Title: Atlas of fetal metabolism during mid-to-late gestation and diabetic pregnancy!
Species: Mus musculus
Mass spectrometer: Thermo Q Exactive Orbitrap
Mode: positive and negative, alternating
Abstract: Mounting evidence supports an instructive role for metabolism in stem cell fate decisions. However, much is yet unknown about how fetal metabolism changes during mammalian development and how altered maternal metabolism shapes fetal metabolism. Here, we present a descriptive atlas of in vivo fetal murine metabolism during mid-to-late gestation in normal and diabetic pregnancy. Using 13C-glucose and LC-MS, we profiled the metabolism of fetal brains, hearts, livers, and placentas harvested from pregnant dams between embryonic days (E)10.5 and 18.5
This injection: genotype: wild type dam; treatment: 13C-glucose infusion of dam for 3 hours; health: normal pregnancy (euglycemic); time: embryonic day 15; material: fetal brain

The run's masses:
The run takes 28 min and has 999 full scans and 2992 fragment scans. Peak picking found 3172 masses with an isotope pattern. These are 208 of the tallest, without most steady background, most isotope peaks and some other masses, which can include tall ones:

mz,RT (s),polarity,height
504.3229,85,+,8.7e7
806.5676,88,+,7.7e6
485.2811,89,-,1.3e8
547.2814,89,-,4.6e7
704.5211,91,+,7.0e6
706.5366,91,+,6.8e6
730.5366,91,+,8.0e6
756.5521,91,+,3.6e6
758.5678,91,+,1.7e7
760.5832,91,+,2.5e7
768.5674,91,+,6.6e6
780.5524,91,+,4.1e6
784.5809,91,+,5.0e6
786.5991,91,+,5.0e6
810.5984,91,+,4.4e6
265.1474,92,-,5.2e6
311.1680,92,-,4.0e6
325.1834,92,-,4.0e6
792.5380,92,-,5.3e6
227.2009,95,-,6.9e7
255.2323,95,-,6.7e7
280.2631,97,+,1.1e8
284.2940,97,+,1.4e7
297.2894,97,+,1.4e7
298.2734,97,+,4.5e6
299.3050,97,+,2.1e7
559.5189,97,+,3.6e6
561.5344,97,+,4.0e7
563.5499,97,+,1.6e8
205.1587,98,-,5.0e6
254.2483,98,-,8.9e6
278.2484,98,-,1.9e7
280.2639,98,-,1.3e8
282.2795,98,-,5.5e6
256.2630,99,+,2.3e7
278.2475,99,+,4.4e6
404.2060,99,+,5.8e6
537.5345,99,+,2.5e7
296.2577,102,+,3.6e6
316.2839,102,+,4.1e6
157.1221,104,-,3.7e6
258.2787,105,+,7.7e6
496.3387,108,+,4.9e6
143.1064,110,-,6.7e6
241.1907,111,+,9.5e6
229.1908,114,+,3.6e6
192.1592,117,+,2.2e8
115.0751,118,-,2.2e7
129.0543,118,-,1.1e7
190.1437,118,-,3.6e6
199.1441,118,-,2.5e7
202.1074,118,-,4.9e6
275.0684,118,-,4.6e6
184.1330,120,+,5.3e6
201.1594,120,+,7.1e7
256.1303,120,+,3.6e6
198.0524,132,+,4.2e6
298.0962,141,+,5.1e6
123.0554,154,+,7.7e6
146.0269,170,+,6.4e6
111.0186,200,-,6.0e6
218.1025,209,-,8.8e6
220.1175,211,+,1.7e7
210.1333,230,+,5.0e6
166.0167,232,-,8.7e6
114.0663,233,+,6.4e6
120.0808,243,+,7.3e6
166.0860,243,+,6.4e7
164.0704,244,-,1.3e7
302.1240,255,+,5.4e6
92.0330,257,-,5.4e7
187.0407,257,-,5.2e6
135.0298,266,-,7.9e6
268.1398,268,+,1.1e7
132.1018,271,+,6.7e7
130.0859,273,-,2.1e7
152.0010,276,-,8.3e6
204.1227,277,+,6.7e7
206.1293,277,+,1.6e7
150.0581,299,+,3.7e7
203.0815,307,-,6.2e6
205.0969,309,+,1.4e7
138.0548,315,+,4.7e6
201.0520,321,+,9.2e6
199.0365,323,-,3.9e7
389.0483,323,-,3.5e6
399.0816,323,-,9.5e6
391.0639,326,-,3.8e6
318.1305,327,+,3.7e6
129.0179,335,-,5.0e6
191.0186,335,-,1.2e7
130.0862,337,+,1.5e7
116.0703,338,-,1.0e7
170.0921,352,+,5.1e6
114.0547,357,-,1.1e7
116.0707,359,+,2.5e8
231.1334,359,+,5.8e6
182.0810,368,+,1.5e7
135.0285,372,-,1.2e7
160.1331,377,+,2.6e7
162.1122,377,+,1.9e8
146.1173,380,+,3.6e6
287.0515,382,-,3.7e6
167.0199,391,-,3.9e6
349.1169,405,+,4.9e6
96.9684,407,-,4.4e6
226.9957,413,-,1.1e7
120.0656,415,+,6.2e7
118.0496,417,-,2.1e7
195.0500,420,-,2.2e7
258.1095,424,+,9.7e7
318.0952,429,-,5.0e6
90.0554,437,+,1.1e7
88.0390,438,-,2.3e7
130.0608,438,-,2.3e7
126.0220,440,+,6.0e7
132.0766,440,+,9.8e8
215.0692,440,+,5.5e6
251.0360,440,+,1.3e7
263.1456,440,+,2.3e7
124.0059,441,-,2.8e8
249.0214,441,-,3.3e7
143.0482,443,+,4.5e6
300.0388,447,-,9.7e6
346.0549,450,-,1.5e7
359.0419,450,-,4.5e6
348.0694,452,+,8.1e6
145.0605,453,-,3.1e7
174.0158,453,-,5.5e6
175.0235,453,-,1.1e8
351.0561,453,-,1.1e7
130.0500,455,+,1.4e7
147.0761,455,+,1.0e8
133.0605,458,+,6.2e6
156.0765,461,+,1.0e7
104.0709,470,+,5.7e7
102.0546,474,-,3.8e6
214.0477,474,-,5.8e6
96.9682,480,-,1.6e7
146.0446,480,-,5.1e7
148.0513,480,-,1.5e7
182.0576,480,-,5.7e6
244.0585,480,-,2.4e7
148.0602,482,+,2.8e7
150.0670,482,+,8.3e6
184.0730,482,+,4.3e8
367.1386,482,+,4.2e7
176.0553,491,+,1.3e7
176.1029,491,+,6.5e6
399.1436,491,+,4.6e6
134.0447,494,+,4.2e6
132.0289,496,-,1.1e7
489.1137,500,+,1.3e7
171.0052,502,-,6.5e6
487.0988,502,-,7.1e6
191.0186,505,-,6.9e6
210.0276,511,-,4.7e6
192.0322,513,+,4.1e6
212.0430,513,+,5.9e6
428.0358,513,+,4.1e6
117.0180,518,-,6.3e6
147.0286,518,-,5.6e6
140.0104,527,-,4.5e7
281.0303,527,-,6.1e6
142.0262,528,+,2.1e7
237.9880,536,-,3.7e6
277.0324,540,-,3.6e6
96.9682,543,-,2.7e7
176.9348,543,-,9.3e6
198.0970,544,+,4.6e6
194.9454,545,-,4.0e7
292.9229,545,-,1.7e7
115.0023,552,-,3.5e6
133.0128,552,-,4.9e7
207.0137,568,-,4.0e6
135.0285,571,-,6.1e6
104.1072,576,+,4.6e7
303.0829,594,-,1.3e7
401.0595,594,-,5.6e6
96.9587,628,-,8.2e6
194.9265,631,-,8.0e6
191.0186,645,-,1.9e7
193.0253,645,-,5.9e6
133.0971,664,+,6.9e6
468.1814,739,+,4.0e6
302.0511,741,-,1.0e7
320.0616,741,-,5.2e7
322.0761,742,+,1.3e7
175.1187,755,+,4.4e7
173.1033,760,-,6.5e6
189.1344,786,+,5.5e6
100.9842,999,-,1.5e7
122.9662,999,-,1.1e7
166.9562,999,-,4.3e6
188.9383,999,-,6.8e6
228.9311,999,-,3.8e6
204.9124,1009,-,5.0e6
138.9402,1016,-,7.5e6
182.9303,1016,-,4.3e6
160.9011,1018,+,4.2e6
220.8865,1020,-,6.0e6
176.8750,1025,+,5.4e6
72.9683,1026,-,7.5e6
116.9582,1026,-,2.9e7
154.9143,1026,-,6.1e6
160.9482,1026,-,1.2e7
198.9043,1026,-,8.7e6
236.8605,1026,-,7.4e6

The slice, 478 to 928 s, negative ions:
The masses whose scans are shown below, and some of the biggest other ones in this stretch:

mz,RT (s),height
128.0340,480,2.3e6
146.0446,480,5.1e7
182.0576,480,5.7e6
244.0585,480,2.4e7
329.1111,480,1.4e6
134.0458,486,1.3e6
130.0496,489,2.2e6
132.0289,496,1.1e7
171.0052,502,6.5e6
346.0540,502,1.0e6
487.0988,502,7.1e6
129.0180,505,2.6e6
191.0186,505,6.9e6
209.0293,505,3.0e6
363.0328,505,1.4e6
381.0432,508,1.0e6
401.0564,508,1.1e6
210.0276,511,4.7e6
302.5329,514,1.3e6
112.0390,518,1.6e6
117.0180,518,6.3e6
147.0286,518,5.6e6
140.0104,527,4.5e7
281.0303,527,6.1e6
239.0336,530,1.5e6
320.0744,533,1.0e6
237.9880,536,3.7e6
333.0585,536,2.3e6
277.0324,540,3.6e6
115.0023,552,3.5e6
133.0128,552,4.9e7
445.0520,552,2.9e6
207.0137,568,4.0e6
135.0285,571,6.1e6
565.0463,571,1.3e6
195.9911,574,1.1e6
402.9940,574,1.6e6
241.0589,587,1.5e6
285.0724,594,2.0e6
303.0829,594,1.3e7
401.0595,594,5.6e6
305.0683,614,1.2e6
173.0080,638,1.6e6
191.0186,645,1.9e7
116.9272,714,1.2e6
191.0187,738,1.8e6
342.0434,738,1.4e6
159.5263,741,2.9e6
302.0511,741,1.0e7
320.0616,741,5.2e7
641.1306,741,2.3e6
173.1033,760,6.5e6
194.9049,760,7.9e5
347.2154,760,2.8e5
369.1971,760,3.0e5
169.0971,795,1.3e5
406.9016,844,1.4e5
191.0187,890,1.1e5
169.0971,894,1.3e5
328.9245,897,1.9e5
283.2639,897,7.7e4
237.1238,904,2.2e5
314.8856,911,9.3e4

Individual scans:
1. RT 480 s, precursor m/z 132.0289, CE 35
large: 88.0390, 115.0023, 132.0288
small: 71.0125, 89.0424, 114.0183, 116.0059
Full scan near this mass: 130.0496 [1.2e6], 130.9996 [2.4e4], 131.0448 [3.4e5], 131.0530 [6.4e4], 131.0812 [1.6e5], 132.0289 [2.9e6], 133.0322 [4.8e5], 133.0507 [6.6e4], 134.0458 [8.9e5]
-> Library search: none. No confident formula. Precursor loses NH3 to 115.0023, CO2 to 88.0390.

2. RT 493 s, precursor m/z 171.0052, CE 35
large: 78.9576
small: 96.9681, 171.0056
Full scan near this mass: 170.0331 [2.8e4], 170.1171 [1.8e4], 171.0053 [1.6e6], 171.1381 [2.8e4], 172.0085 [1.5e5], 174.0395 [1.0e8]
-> Ion C3H8O6P-, likely [M-H]- of C3H9O6P; structure open.

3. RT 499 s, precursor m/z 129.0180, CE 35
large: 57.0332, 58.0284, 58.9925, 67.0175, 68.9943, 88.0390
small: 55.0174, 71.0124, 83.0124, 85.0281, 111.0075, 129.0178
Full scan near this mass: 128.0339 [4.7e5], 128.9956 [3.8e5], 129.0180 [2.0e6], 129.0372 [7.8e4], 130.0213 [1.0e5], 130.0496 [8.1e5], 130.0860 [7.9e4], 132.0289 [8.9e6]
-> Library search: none. No confident formula. Precursor loses H2O to 111.0075, CO2 to 85.0281, CH2O2 to 83.0124.

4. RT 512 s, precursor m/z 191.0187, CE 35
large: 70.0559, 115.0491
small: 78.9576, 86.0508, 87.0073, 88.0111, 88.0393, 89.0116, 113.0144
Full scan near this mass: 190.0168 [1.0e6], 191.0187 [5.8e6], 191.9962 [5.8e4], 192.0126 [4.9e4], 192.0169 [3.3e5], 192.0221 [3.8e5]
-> Best ion formula, uncertain: C6H7O7-. Another ion of the same compound would help confirm this. Much of the strong signal is not assigned to this ion.

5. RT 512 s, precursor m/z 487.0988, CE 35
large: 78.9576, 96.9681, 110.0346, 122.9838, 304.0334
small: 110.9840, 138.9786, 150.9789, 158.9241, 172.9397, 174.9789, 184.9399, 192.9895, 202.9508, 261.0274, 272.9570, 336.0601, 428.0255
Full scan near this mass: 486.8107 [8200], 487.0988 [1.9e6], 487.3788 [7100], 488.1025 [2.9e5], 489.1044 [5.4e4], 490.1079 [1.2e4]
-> Level 2: Citicoline | C14H26N4O11P2 | [M-H]- | C[N+](C)(C)CCOP(=O)([O-])OP(=O)(O)OCC1OC(n2ccc(N)nc2=O)C(O)C1O. Class: Nucleosides, nucleotides, and analogues / Pyrimidine nucleotides.
Peak assignments:
428.0255: C11H16N3O11P2- (C3H9N lost)
272.9570: C5H7O9P2-
192.9895: C3H4N3O5P-•

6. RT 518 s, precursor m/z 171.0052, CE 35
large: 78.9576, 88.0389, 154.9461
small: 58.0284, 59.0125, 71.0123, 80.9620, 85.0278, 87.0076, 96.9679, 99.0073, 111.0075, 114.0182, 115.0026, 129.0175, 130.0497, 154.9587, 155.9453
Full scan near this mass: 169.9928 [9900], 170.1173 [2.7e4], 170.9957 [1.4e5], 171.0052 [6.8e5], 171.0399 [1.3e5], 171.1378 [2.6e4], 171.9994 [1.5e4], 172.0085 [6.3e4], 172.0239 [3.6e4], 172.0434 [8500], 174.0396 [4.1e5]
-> Composition C3H8O6P-; not identified further. This scan alone may not settle the call.

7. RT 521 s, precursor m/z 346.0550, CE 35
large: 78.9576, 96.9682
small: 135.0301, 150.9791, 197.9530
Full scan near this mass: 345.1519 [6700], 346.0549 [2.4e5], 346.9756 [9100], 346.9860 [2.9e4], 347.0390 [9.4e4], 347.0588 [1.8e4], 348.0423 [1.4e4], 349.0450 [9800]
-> Best ion formula, uncertain: C9H17NO11P-. Another ion of the same compound would help confirm this.

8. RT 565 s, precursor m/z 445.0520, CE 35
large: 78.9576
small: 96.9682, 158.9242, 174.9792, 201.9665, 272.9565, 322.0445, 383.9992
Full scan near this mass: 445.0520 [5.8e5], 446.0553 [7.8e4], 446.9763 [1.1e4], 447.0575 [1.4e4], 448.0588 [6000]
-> Cdp-ethanolamine, C11H20N4O11P2, [M-H]-, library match (level 2). SMILES NCCOP(=O)(O)OP(=O)(O)OCC1OC(n2ccc(N)nc2=O)C(O)C1O. Compound class: Nucleosides, nucleotides, and analogues > Pyrimidine nucleotides.
Peak assignments:
383.9992: C9H12N3O10P2- (*P(=O)(O)OP(=O)(O)OCC1OC(n2ccc(N)nc2=O)C(O)C1O)
272.9565: C5H7O9P2-

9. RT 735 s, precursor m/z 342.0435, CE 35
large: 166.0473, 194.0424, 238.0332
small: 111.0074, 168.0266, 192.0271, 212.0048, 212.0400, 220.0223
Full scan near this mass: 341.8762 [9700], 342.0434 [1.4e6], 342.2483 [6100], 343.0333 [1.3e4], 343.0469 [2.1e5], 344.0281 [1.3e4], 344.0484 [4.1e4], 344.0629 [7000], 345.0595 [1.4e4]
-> Ion C11H13NNaO10-, likely [M+Na-2H]- of C11H15NO10; structure open. Confidence 0.93. Class: Carboxylic acids and derivatives. Another ion of the same compound would help confirm this.
Peak assignments:
238.0332: C8H9NNaO6-
220.0223: C8H7NNaO5-
194.0424: C7H9NNaO4-
192.0271: C7H7NNaO4-
111.0074: C3H4NaO3-

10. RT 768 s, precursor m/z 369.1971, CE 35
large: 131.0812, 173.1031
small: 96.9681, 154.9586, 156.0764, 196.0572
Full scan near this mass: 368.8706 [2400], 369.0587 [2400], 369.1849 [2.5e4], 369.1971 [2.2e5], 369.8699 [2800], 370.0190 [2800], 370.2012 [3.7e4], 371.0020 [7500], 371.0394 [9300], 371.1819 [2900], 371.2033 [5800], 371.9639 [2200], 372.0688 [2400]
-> Composition C12H26N8NaO4-; not identified further. Another ion of the same compound would help confirm this. Confidence 0.98.

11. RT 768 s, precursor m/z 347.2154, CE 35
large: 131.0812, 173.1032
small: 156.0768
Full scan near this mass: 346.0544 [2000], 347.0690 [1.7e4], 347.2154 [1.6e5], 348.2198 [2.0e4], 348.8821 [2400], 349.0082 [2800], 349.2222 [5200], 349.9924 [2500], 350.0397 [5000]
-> Composition C12H27N8O4-; not identified further. Confidence 1.00. Class: Carboxylic acids and derivatives.

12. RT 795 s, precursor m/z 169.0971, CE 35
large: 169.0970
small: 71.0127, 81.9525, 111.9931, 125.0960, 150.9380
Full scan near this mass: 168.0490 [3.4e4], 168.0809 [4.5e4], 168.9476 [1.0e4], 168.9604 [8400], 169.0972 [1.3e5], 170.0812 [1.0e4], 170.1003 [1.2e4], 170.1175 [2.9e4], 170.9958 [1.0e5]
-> Best ion formula, uncertain: C8H13N2O2-. The call may need more than this one scan.

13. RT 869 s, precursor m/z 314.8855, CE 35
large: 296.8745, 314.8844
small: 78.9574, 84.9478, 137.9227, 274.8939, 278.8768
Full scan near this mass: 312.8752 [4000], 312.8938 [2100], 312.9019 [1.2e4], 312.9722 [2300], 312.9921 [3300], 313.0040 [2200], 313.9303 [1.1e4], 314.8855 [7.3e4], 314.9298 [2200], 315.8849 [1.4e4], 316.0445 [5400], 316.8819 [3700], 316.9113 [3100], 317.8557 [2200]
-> Likely inorganic or metal-containing ion. This scan alone may not settle the call. Confidence 0.78.

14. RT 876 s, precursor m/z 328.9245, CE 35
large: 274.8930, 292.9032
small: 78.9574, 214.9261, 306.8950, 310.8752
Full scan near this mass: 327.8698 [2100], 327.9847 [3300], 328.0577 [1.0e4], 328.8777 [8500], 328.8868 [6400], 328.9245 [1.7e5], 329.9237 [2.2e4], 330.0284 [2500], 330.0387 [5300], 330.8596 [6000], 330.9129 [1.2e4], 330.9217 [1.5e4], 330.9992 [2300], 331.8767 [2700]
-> Likely inorganic or metal-containing ion. Confidence 0.80.

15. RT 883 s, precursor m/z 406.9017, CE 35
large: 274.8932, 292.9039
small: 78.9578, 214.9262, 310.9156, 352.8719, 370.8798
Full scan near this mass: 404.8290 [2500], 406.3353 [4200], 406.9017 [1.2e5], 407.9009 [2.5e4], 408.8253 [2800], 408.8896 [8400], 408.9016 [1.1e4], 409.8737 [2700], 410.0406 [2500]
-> Likely inorganic or metal-containing ion. Confidence 0.80.

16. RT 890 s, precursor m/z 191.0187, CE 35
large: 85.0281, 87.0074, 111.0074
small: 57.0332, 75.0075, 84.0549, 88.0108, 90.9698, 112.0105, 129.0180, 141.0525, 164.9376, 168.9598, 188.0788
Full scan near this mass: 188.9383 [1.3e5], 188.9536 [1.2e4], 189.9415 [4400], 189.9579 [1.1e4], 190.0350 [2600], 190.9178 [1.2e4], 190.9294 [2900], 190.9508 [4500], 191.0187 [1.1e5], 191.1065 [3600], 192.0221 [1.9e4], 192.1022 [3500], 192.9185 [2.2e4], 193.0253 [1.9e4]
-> Composition C6H7O7-; not identified further. This scan alone may not settle the call.

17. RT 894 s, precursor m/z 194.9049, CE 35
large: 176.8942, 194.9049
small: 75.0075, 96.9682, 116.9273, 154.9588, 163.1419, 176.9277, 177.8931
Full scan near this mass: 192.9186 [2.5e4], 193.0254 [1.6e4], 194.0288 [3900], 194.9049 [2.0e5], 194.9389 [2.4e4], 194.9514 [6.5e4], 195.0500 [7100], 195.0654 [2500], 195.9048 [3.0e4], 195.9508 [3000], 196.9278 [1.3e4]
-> Likely inorganic or metal-containing ion. Confidence 0.80.

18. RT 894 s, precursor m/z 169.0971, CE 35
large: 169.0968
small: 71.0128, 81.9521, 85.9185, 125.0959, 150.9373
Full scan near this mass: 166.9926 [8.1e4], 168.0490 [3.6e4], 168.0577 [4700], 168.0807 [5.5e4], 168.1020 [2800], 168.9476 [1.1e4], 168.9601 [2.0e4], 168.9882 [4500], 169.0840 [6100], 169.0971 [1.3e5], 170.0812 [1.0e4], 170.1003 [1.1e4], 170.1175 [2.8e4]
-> Best ion formula, uncertain: C8H13N2O2-. The call may need more than this one scan.

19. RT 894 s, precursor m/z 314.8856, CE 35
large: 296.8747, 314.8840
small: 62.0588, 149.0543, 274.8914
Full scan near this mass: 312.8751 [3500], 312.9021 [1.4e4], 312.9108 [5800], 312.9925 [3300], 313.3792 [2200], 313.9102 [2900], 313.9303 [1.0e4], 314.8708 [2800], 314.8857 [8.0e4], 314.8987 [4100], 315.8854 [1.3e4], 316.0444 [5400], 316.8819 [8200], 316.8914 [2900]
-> Likely inorganic or metal-containing ion. This scan alone may not settle the call. Confidence 0.78.

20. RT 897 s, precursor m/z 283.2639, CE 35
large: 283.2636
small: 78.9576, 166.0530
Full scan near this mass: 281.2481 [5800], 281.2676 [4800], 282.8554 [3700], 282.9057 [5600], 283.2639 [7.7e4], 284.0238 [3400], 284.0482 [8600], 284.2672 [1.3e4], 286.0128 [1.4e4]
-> Best ion formula, uncertain: C18H35O2-.

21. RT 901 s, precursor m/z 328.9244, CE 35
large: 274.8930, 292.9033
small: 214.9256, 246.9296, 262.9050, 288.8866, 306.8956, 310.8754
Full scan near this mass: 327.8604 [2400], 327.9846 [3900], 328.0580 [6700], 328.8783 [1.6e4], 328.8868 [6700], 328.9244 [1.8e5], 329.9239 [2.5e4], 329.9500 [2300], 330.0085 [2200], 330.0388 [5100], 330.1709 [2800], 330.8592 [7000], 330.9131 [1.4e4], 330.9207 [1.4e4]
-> Likely inorganic or metal-containing ion. Confidence 0.80.

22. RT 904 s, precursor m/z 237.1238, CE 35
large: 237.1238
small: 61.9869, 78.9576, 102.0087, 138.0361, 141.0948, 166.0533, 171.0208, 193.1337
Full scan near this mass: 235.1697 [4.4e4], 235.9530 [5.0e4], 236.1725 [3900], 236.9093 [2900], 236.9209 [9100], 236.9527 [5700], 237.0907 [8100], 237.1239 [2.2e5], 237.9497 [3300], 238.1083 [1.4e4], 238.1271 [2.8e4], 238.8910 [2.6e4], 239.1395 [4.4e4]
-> Best ion formula, uncertain: C12H17N2O3-. This scan alone may not settle the call.

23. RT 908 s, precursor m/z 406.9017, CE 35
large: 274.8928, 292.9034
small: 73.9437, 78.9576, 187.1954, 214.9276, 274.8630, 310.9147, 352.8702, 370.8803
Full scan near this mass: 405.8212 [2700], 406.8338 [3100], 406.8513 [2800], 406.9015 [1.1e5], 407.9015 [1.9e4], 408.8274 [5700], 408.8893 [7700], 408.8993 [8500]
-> Likely inorganic or metal-containing ion. Confidence 0.80.

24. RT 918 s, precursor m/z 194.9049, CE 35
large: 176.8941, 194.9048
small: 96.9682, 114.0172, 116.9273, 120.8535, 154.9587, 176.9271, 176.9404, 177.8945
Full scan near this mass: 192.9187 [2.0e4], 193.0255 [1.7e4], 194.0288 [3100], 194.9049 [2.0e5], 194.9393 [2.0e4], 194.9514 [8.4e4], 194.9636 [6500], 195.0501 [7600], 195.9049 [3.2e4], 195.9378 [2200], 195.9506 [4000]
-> Likely inorganic or metal-containing ion. Confidence 0.80.

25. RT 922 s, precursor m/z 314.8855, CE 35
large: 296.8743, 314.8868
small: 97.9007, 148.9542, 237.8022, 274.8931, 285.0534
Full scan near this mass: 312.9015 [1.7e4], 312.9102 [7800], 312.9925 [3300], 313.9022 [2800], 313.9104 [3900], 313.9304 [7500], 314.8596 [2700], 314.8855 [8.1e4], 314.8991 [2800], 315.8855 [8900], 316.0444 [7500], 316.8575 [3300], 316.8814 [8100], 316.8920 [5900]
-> Likely inorganic or metal-containing ion. Confidence 0.65.

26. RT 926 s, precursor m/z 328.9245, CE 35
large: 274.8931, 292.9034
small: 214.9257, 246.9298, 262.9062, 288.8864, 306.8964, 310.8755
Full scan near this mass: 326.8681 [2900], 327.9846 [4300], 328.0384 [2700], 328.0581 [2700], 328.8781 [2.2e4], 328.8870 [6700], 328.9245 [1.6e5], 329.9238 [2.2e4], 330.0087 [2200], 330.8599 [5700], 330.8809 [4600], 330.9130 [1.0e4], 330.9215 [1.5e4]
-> Likely inorganic or metal-containing ion. Confidence 0.80.

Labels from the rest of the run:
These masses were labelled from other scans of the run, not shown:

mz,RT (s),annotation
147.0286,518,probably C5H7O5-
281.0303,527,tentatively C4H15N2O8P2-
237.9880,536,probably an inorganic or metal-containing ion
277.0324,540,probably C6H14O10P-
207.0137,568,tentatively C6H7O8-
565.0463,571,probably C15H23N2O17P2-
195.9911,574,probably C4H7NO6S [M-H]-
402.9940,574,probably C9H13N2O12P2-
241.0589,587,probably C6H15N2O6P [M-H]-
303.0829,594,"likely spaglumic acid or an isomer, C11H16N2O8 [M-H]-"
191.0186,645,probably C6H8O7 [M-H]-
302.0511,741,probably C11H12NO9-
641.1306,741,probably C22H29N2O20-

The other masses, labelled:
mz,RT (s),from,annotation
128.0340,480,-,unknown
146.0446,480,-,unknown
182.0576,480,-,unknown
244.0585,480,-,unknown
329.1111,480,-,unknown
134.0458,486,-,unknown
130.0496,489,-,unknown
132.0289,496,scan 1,unknown
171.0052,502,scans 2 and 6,probably C3H9O6P [M-H]-
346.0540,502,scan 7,tentatively C9H17NO11P-
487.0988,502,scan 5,"putatively Citicoline, C14H26N4O11P2 [M-H]-"
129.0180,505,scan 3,unknown
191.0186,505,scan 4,tentatively C6H7O7- (the spectrum may be mixed)
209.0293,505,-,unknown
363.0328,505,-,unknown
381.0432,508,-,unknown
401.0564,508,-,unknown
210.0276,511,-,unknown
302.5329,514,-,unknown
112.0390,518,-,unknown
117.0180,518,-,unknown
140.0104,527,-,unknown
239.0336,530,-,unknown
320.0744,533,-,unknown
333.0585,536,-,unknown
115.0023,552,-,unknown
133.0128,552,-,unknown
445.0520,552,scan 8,"putatively Cdp-ethanolamine, C11H20N4O11P2 [M-H]-"
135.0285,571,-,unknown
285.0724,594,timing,probably [M-H-H2O]- of the molecule that gives 303.0829 (likely spaglumic acid or an isomer)
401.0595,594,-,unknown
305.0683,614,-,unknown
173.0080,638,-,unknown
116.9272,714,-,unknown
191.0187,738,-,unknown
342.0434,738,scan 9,probably C11H15NO10 [M+Na-2H]-
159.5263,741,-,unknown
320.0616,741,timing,probably [M-H]- of the molecule that gives 342.0434 (C11H15NO10)
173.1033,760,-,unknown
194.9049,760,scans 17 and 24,probably an inorganic or metal-containing ion
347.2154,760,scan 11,C12H27N8O4-
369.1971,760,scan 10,probably C12H26N8NaO4-
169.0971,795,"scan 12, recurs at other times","tentatively C8H13N2O2- (perhaps background, or a peak's tail)"
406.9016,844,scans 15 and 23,probably an inorganic or metal-containing ion
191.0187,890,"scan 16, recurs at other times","probably C6H7O7- (perhaps background, or a peak's tail)"
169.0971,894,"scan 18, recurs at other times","tentatively C8H13N2O2- (perhaps background, or a peak's tail)"
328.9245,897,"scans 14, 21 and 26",probably an inorganic or metal-containing ion
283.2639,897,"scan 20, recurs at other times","tentatively C18H35O2- (perhaps background, or a peak's tail)"
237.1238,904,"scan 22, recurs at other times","tentatively C12H17N2O3- (perhaps background, or a peak's tail)"
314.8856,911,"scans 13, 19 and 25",probably an inorganic or metal-containing ion

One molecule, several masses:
- At 594 s, 2 masses probably come from one molecule, likely spaglumic acid or an isomer (C11H16N2O8): 303.0829 [M-H]- and 285.0724 [M-H-H2O]-.
- At 738 s, 2 masses probably come from one molecule, C11H15NO10: 342.0434 [M+Na-2H]- and 320.0616 [M-H]-.